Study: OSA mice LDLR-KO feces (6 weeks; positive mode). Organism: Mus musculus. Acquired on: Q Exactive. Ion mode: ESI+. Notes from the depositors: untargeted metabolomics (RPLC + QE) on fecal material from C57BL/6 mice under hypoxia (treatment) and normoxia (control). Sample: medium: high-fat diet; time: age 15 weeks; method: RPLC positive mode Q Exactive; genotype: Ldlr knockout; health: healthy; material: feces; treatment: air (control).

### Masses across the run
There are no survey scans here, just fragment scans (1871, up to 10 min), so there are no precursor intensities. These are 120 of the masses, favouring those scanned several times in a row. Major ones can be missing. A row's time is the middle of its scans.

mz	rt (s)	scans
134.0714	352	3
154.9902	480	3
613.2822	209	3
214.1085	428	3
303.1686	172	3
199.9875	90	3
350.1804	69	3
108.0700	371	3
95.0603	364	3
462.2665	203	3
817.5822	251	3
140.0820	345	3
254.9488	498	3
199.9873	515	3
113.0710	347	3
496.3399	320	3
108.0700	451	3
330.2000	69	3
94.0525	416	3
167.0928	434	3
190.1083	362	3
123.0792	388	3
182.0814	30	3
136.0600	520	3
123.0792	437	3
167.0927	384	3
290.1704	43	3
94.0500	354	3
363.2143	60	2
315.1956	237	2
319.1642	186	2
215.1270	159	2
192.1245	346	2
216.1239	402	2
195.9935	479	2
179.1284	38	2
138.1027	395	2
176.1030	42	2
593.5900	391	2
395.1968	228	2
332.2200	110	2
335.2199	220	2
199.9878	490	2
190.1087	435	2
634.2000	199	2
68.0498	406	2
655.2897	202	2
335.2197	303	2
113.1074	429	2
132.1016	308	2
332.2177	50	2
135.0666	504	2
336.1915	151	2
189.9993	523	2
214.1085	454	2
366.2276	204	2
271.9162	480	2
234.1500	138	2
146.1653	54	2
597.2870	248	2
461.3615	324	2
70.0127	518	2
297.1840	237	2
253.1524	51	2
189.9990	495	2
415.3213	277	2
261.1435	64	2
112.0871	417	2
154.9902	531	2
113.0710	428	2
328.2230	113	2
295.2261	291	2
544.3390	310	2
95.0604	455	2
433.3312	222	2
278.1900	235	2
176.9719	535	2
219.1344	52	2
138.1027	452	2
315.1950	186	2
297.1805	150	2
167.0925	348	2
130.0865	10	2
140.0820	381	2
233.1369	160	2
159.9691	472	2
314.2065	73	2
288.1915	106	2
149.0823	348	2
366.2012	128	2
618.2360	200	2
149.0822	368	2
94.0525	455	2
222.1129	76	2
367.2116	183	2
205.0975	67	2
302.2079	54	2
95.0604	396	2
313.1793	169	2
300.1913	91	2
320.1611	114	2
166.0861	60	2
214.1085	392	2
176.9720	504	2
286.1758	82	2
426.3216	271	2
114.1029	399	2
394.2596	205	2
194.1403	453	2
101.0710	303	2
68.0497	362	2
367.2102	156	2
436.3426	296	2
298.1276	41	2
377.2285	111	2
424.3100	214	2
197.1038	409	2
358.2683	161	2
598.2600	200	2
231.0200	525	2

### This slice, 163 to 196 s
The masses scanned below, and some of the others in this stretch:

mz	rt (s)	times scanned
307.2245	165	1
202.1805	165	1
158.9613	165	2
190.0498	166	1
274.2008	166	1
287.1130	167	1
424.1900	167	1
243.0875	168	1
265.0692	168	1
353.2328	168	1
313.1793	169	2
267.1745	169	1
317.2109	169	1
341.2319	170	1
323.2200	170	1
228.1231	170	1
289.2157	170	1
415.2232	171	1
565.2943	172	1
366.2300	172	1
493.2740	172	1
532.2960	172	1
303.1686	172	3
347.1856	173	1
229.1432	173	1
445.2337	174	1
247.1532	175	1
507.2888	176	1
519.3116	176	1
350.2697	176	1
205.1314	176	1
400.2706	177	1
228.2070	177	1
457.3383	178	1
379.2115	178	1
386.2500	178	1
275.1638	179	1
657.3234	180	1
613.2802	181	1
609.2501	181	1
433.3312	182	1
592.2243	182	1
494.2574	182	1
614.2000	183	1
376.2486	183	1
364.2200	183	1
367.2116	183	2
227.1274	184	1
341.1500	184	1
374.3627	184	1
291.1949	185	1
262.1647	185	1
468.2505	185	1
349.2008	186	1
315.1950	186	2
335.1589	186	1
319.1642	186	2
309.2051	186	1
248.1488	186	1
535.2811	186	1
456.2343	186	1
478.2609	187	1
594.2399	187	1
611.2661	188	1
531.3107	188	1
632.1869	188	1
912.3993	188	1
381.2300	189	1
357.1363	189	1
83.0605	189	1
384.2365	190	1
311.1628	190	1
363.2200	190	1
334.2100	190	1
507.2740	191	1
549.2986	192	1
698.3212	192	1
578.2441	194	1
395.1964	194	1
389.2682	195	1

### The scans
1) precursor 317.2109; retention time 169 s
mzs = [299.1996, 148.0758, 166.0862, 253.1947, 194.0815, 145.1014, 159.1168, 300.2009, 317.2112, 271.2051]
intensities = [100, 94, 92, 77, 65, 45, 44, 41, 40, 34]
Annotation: Mass differences fit H2O to 299.1996, CH2O2 to 271.2051, CH2O2 + H2O to 253.1947. By mass alone: 159.1168 C12H15+, 145.1014 C11H13+.

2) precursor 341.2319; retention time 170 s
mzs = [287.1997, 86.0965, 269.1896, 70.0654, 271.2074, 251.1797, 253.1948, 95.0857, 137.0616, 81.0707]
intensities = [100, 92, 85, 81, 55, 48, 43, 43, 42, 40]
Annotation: Mass differences fit 3 H2O to 287.1997. By mass alone: 95.0857 C7H11+, 86.0965 C5H12N+, 81.0707 C6H9+, 70.0654 C4H8N+. Commonly read as 86.0965 (leucine or isoleucine immonium), 70.0654 (proline immonium), though other structures fit.

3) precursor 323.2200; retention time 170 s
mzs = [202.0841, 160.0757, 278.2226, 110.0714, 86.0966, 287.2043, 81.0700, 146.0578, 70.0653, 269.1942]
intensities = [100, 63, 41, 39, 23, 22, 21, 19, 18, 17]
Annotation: By mass alone: 86.0966 C5H12N+, 81.0700 C6H9+, 70.0653 C4H8N+. Commonly read as 86.0966 (leucine or isoleucine immonium), 70.0653 (proline immonium), though other structures fit.

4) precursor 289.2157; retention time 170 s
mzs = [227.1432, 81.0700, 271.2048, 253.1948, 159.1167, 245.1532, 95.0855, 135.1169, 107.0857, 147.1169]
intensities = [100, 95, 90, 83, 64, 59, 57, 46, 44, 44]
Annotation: Mass differences fit H2O to 271.2048, 2 H2O to 253.1948. By mass alone: 159.1167 C12H15+, 147.1169 C11H15+, 135.1169 C10H15+, 107.0857 C8H11+, 95.0855 C7H11+, 81.0700 C6H9+.

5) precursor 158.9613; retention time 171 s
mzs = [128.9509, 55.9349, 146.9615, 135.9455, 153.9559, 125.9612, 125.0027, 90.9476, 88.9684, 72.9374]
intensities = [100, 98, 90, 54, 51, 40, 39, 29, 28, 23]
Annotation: Reads as salt cluster ion. Confidence 0.80.

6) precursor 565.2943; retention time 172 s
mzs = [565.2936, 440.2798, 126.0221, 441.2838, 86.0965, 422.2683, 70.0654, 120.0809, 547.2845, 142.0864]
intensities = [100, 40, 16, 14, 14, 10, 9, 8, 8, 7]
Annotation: Mass differences fit H2O to 547.2845. By mass alone: 120.0809 C8H10N+, 86.0965 C5H12N+, 70.0654 C4H8N+. Commonly read as 120.0809 (phenylalanine immonium), 86.0965 (leucine or isoleucine immonium), 70.0654 (proline immonium), though other structures fit.

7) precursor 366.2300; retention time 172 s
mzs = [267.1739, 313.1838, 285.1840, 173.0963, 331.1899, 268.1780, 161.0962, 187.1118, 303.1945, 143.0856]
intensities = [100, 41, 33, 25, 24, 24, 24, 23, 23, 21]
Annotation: By mass alone: 143.0856 C11H11+.

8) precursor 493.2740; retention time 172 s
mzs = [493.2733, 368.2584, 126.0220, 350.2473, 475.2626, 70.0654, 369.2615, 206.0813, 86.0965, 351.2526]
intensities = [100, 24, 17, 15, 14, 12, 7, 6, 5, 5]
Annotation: Mass differences fit H2O to 475.2626. By mass alone: 86.0965 C5H12N+, 70.0654 C4H8N+. Commonly read as 86.0965 (leucine or isoleucine immonium), 70.0654 (proline immonium), though other structures fit. Ranked ion formulas (unconfirmed): C26H41N2O5S+, score 0.37.

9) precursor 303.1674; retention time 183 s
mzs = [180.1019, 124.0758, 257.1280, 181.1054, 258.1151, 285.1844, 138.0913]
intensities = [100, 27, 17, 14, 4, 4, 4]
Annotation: Likely formula C17H22N2O3 ([M+H]+, ion C17H23N2O3+). Confidence 0.73.
Fragment ions:
  124.0758: C7H10NO+
  180.1019: C10H14NO2+
  257.1280: C15H17N2O2+ loss of C2H6O

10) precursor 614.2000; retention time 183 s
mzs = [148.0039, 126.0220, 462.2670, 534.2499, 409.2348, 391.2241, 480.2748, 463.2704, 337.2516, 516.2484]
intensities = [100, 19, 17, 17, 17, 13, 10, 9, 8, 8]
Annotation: Unassigned.

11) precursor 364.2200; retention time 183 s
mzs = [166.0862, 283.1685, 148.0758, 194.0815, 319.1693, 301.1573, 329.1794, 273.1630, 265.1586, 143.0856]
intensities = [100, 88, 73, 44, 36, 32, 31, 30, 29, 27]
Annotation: Reads as calcium adduct ion (CaC16H38NO3S+). Confidence 0.51.

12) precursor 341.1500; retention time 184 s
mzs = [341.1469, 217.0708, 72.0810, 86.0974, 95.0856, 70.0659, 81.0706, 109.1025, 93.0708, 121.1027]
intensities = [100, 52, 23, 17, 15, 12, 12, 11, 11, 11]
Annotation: Tentative composition C17H22N2NaO4+. Confidence 0.59.
Fragment ions:
  70.0659: C4H8N+
  72.0810: C4H10N+
  81.0706: C6H9+
  86.0974: C5H12N+
  93.0708: C7H9+
  95.0856: C7H11+
  341.1469: C17H22N2NaO4+ precursor

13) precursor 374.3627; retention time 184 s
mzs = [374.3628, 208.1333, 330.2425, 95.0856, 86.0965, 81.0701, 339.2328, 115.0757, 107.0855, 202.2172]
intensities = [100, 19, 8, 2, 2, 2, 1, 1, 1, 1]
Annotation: By mass alone: 107.0855 C8H11+, 95.0856 C7H11+, 86.0965 C5H12N+, 81.0701 C6H9+.

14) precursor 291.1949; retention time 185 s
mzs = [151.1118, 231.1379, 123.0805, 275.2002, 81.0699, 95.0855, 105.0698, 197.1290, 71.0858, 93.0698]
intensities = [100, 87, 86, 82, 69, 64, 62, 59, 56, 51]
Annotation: By mass alone: 105.0698 C8H9+, 95.0855 C7H11+, 93.0698 C7H9+, 81.0699 C6H9+, 71.0858 C5H11+.

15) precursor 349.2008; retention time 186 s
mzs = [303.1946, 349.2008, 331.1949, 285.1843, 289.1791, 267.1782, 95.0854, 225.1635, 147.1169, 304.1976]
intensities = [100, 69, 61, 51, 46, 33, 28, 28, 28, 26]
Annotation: Likely formula C20H28O5 ([M+H]+, ion C20H29O5+). Confidence 0.87.
Fragment ions:
  95.0854: C7H11+
  147.1169: C11H15+
  225.1635: C17H21+
  285.1843: C19H25O2+ loss of CH2O2 + H2O
  289.1791: C18H25O3+ loss of C2H4O2
  303.1946: C19H27O3+ loss of CH2O2
  349.2008: C20H29O5+ precursor

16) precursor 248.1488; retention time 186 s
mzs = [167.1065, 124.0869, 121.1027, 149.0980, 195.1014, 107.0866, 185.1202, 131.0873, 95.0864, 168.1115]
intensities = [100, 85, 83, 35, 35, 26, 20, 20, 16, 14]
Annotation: Ion formula C11H22NO5+; adduct and structure open. A better scan would help confirm this.

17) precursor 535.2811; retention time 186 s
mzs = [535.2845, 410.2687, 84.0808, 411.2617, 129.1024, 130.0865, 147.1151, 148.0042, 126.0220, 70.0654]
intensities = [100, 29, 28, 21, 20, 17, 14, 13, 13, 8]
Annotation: By mass alone: 84.0808 C5H10N+, 70.0654 C4H8N+. Commonly read as 84.0808 (lysine or pipecolate immonium), 70.0654 (proline immonium), though other structures fit.

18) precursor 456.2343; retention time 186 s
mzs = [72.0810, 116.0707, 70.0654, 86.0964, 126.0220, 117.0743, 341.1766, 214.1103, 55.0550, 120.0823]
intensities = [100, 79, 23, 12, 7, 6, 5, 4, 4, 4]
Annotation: By mass alone: 116.0707 C5H10NO2+, 86.0964 C5H12N+, 72.0810 C4H10N+, 70.0654 C4H8N+. Commonly read as 70.0654 (proline immonium), though other structures fit.

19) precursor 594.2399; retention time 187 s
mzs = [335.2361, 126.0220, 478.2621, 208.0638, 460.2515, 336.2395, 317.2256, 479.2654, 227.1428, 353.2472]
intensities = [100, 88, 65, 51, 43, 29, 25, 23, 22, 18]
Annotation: Likely formula C26H43NO10S2 ([M+H]+, ion C26H44NO10S2+). Confidence 0.85. Class: Steroids and steroid derivatives.
Ranked candidates for C26H43NO10S2 [M+H]+:
  CC(CCC(=O)NCCS(=O)(=O)O)C1CCC2C3C(=O)CC4CC(OS(=O)(=O)O)CCC4(C)C3CC(O)C12C (in silico) 0.04
  CC(CCC(=O)NCCS(=O)(=O)O)C1CCC2C3C(OS(=O)(=O)O)CC4CC(=O)CCC4(C)C3CC(O)C12C (in silico) 0.03
  CC(CCC(=O)NCCS(=O)(=O)O)C1CCC2C3C(O)CC4CC(=O)CCC4(C)C3CC(OS(=O)(=O)O)C12C (in silico) 0.03
  something else 0.90
Fragment ions:
  126.0220: C2H8NO3S+
  208.0638: C7H14NO4S+
  227.1428: C16H19O+
  317.2256: C24H29+
  335.2361: C24H31O+
  353.2472: C24H33O2+

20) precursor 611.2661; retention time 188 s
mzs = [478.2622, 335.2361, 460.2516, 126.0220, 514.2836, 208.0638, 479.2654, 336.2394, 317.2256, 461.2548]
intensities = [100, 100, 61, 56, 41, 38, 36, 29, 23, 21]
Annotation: Appears at about the same time as scan 19, and the two masses fit one molecule, C26H43NO10S2, as [M+H]+ there and [M+NH4]+ here. The ion is then C26H47N2O10S2+.
Fragment ions:
  126.0220: C2H8NO3S+
  208.0638: C7H14NO4S+
  514.2836: C26H44NO7S+ loss of H3NO3S

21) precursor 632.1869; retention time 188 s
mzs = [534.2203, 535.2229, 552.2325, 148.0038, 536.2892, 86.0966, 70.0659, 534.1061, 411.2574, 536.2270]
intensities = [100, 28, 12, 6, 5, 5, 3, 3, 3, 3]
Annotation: Mass differences fit SO3 to 552.2325. By mass alone: 86.0966 C5H12N+.

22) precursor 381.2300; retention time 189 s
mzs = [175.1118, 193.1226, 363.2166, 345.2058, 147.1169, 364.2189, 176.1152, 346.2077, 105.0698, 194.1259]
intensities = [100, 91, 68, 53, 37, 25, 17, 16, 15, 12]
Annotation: Likely formula C21H32O6 ([M+H]+, ion C21H33O6+). Confidence 0.75.
Fragment ions:
  105.0698: C8H9+
  147.1169: C11H15+
  175.1118: C12H15O+
  193.1226: C12H17O2+
  345.2058: C21H29O4+ loss of 2 H2O
  363.2166: C21H31O5+ loss of H2O

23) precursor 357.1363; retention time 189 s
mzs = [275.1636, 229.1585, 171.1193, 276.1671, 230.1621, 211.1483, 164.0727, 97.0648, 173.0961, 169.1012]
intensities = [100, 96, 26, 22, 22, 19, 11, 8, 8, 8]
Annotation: By mass alone: 169.1012 C13H13+.

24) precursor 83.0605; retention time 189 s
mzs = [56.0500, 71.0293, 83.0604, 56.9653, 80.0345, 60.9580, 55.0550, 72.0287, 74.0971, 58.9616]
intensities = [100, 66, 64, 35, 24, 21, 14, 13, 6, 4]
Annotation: Ion formula C4H7N2+; adduct and structure open. A better scan would help confirm this.

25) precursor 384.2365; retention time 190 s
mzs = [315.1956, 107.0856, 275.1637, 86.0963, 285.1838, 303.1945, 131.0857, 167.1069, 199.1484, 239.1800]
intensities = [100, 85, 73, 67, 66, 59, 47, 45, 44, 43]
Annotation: Ion formula C20H34NO6+; adduct and structure open. Confidence 0.92.
Fragment ions:
  107.0856: C8H11+
  131.0857: C10H11+
  167.1069: C10H15O2+
  199.1484: C15H19+
  239.1800: C18H23+
  275.1637: C17H23O3+
  285.1838: C19H25O2+
  303.1945: C19H27O3+

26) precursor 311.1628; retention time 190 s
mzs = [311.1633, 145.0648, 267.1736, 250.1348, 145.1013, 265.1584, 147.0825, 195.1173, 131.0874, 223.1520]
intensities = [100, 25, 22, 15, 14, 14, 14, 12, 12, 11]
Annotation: Tentative composition C20H23O3+. A better scan would help confirm this. Confidence 0.80.
Fragment ions:
  145.0648: C10H9O+
  145.1013: C11H13+
  195.1173: C15H15+
  265.1584: C19H21O+ loss of CH2O2
  267.1736: C19H23O+ loss of CO2
  311.1633: C20H23O3+ precursor

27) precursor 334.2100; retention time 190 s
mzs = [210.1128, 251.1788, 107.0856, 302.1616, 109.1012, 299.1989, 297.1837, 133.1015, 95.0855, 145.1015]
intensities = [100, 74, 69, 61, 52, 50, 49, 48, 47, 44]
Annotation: Tentative composition C20H29O4+. The selected precursor is its M+1 isotope peak. Confidence 0.87.

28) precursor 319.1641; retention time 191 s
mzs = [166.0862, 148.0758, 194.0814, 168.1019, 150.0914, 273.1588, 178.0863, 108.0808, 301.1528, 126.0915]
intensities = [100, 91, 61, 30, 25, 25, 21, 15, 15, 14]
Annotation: Likely formula C17H22N2O4 ([M+H]+, ion C17H23N2O4+). Confidence 0.82.
Fragment ions:
  108.0808: C7H10N+
  126.0915: C7H12NO+
  148.0758: C9H10NO+
  150.0914: C9H12NO+
  166.0862: C9H12NO2+
  168.1019: C9H14NO2+
  178.0863: C10H12NO2+
  194.0814: C10H12NO3+
  273.1588: C16H21N2O2+ loss of CH2O2
  301.1528: C17H21N2O3+ loss of H2O

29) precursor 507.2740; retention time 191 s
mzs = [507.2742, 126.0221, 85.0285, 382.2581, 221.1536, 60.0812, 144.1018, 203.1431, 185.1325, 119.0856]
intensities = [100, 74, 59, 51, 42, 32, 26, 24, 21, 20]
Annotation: Likely formula C23H42N2O8S ([M+H]+, ion C23H43N2O8S+). Confidence 0.78.
Ranked candidates for C23H42N2O8S [M+H]+:
  C[N+](C)(C)CC(CC(=O)[O-])OC(=O)CCCCCCCC=CCCCC(=O)NCCS(=O)(=O)O (in silico) 0.11
  something else 0.89
Fragment ions:
  60.0812: C3H10N+
  85.0285: C4H5O2+
  119.0856: C9H11+
  126.0221: C2H8NO3S+
  144.1018: C7H14NO2+
  185.1325: C14H17+
  203.1431: C14H19O+
  221.1536: C14H21O2+
  382.2581: C21H36NO5+
  507.2742: C23H43N2O8S+ precursor

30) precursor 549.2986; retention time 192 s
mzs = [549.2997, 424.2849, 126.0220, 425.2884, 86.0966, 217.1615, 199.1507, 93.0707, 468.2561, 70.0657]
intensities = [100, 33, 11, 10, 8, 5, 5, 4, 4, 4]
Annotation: By mass alone: 93.0707 C7H9+, 86.0966 C5H12N+, 70.0657 C4H8N+. Commonly read as 86.0966 (leucine or isoleucine immonium), though other structures fit.

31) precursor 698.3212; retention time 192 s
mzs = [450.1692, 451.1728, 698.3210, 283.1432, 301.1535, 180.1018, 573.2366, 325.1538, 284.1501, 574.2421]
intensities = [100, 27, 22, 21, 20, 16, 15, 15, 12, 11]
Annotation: Likely formula C35H47N5O8S ([M+H]+, ion C35H48N5O8S+). Confidence 0.85. Class: Tetrapyrroles and derivatives.
Fragment ions:
  180.1018: C10H14NO2+
  573.2366: C28H37N4O7S+
  574.2421: C33H36NO8+
  698.3210: C35H48N5O8S+ precursor

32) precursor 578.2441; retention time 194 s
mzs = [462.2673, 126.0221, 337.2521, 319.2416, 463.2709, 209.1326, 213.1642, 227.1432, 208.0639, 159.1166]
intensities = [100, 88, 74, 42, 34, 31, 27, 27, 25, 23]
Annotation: Tentatively 3-Sulfocholyltaurine, CC(CCC(=O)NCCS(=O)(=O)O)C1CCC2C3C(O)CC4CC(OS(=O)(=O)O)CCC4(C)C3CC(O)C12C or a related isomer (C26H45NO10S2, [M+H-H2O]+). Confidence 0.52. Class: Steroids and steroid derivatives.
Ranked candidates:
  3-Sulfocholyltaurine, CC(CCC(=O)NCCS(=O)(=O)O)C1CCC2C3C(O)CC4CC(OS(=O)(=O)O)CCC4(C)C3CC(O)C12C as [M+H-H2O]+ 0.20
  CC(CCC(=O)NCCS(=O)(=O)O)C1CCC2C3C(OS(=O)(=O)O)CC4CC(O)CCC4(C)C3CC(O)C12C as [M+H-H2O]+ 0.07
  CC(CCC(=O)NCCS(=O)(=O)O)C1CCC2C3C(O)C=C4CC(OS(=O)(=O)O)CCC4(C)C3CCC12C as [M+H]+ 0.06
  something else 0.67
Fragment ions:
  126.0221: C2H8NO3S+
  159.1166: C12H15+
  208.0639: C7H14NO4S+
  209.1326: C16H17+
  213.1642: C16H21+
  227.1432: C16H19O+
  319.2416: C24H31+
  337.2521: C24H33O+

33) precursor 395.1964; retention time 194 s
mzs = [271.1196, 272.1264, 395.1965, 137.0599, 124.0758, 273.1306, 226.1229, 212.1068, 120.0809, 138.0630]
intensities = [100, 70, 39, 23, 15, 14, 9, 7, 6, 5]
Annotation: Tentative composition C23H27N2O4+. Confidence 0.81.
Fragment ions:
  120.0809: C8H10N+
  124.0758: C7H10NO+
  137.0599: C8H9O2+
  212.1068: C14H14NO+
  226.1229: C15H16NO+
  272.1264: C16H18NO3+
  395.1965: C23H27N2O4+ precursor

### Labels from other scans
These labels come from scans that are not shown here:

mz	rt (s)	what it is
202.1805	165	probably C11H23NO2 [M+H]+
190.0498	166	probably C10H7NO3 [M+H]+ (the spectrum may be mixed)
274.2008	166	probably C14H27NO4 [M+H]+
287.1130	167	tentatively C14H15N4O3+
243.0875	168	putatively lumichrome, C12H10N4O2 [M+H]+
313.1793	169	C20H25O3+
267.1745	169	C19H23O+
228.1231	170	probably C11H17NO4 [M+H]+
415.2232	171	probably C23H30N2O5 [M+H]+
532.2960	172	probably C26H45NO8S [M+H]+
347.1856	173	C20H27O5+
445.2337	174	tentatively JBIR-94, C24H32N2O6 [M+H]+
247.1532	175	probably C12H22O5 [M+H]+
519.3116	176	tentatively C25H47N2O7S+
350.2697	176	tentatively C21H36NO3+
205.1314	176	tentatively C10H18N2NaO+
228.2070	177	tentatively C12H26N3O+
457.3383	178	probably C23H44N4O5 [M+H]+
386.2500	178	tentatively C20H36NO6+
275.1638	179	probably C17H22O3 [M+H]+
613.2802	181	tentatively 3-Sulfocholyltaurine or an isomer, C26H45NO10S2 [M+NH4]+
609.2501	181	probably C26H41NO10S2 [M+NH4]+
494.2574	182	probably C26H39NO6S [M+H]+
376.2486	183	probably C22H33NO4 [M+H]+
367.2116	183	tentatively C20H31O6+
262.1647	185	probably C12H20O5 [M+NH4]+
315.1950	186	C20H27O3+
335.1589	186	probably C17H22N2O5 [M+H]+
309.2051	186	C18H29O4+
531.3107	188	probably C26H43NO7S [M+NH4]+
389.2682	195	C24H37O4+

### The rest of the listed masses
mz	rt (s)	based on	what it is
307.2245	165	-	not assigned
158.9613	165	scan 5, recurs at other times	probably a salt cluster ion (perhaps background, or a peak's tail)
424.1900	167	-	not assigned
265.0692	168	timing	probably [M+Na]+ of the molecule that gives 243.0875 (putatively lumichrome)
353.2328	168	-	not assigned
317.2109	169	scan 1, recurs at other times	not assigned (perhaps background, or a peak's tail)
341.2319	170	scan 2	not assigned
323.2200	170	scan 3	not assigned
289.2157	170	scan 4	not assigned
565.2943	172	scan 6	not assigned
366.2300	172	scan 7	not assigned
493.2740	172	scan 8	not assigned
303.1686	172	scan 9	probably C17H22N2O3 [M+H]+
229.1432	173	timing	probably [M+H-H2O]+ of the molecule that gives 247.1532 (C12H22O5)
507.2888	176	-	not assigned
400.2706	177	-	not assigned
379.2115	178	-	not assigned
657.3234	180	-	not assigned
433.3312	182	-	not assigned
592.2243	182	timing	probably [M+H]+ of the molecule that gives 609.2501 (C26H41NO10S2)
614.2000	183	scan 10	not assigned
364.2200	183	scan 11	probably a calcium adduct ion
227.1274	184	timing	probably [M+H-H2O]+ of the molecule that gives 262.1647 (C12H20O5)
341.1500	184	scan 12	tentatively C17H22N2NaO4+
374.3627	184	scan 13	not assigned
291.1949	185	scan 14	not assigned
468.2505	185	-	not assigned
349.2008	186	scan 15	probably C20H28O5 [M+H]+
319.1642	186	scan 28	probably C17H22N2O4 [M+H]+
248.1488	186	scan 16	probably C11H22NO5+
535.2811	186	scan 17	not assigned
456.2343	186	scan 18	not assigned
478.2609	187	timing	probably [M+H-2H2O]+ of the molecule that gives 531.3107 (C26H43NO7S)
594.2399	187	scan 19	probably C26H43NO10S2 [M+H]+
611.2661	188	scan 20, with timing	probably [M+NH4]+ of the molecule that gives 594.2399 (C26H43NO10S2)
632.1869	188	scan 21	not assigned
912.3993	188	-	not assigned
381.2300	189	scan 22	probably C21H32O6 [M+H]+
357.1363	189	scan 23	not assigned
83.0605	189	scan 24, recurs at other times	probably C4H7N2+ (perhaps background, or a peak's tail)
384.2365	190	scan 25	C20H34NO6+
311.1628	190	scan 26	tentatively C20H23O3+
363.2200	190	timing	probably [M+H-H2O]+ of the molecule that gives 381.2300 (C21H32O6)
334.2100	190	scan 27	perhaps an isotope peak of C20H29O4+
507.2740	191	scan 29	probably C23H42N2O8S [M+H]+
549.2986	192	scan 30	not assigned
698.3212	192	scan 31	probably C35H47N5O8S [M+H]+
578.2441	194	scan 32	tentatively 3-Sulfocholyltaurine or an isomer, C26H45NO10S2 [M+H-H2O]+
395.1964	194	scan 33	tentatively C23H27N2O4+

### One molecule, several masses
- At 168 s, 2 masses probably come from one molecule, putatively lumichrome (C12H10N4O2): 243.0875 [M+H]+ and 265.0692 [M+Na]+.
- At 175 s, 2 masses probably come from one molecule, C12H22O5: 247.1532 [M+H]+ and 229.1432 [M+H-H2O]+.
- At 181 s, 2 masses probably come from one molecule, C26H41NO10S2: 609.2501 [M+NH4]+ and 592.2243 [M+H]+.
- At 185 s, 2 masses probably come from one molecule, C12H20O5: 262.1647 [M+NH4]+ and 227.1274 [M+H-H2O]+.
- At 187 s, 2 masses probably come from one molecule, C26H43NO10S2: 594.2399 [M+H]+ and 611.2661 [M+NH4]+.
- At 188 s, 2 masses probably come from one molecule, C26H43NO7S: 531.3107 [M+NH4]+ and 478.2609 [M+H-2H2O]+.
- At 189 s, 2 masses probably come from one molecule, C21H32O6: 381.2300 [M+H]+ and 363.2200 [M+H-H2O]+.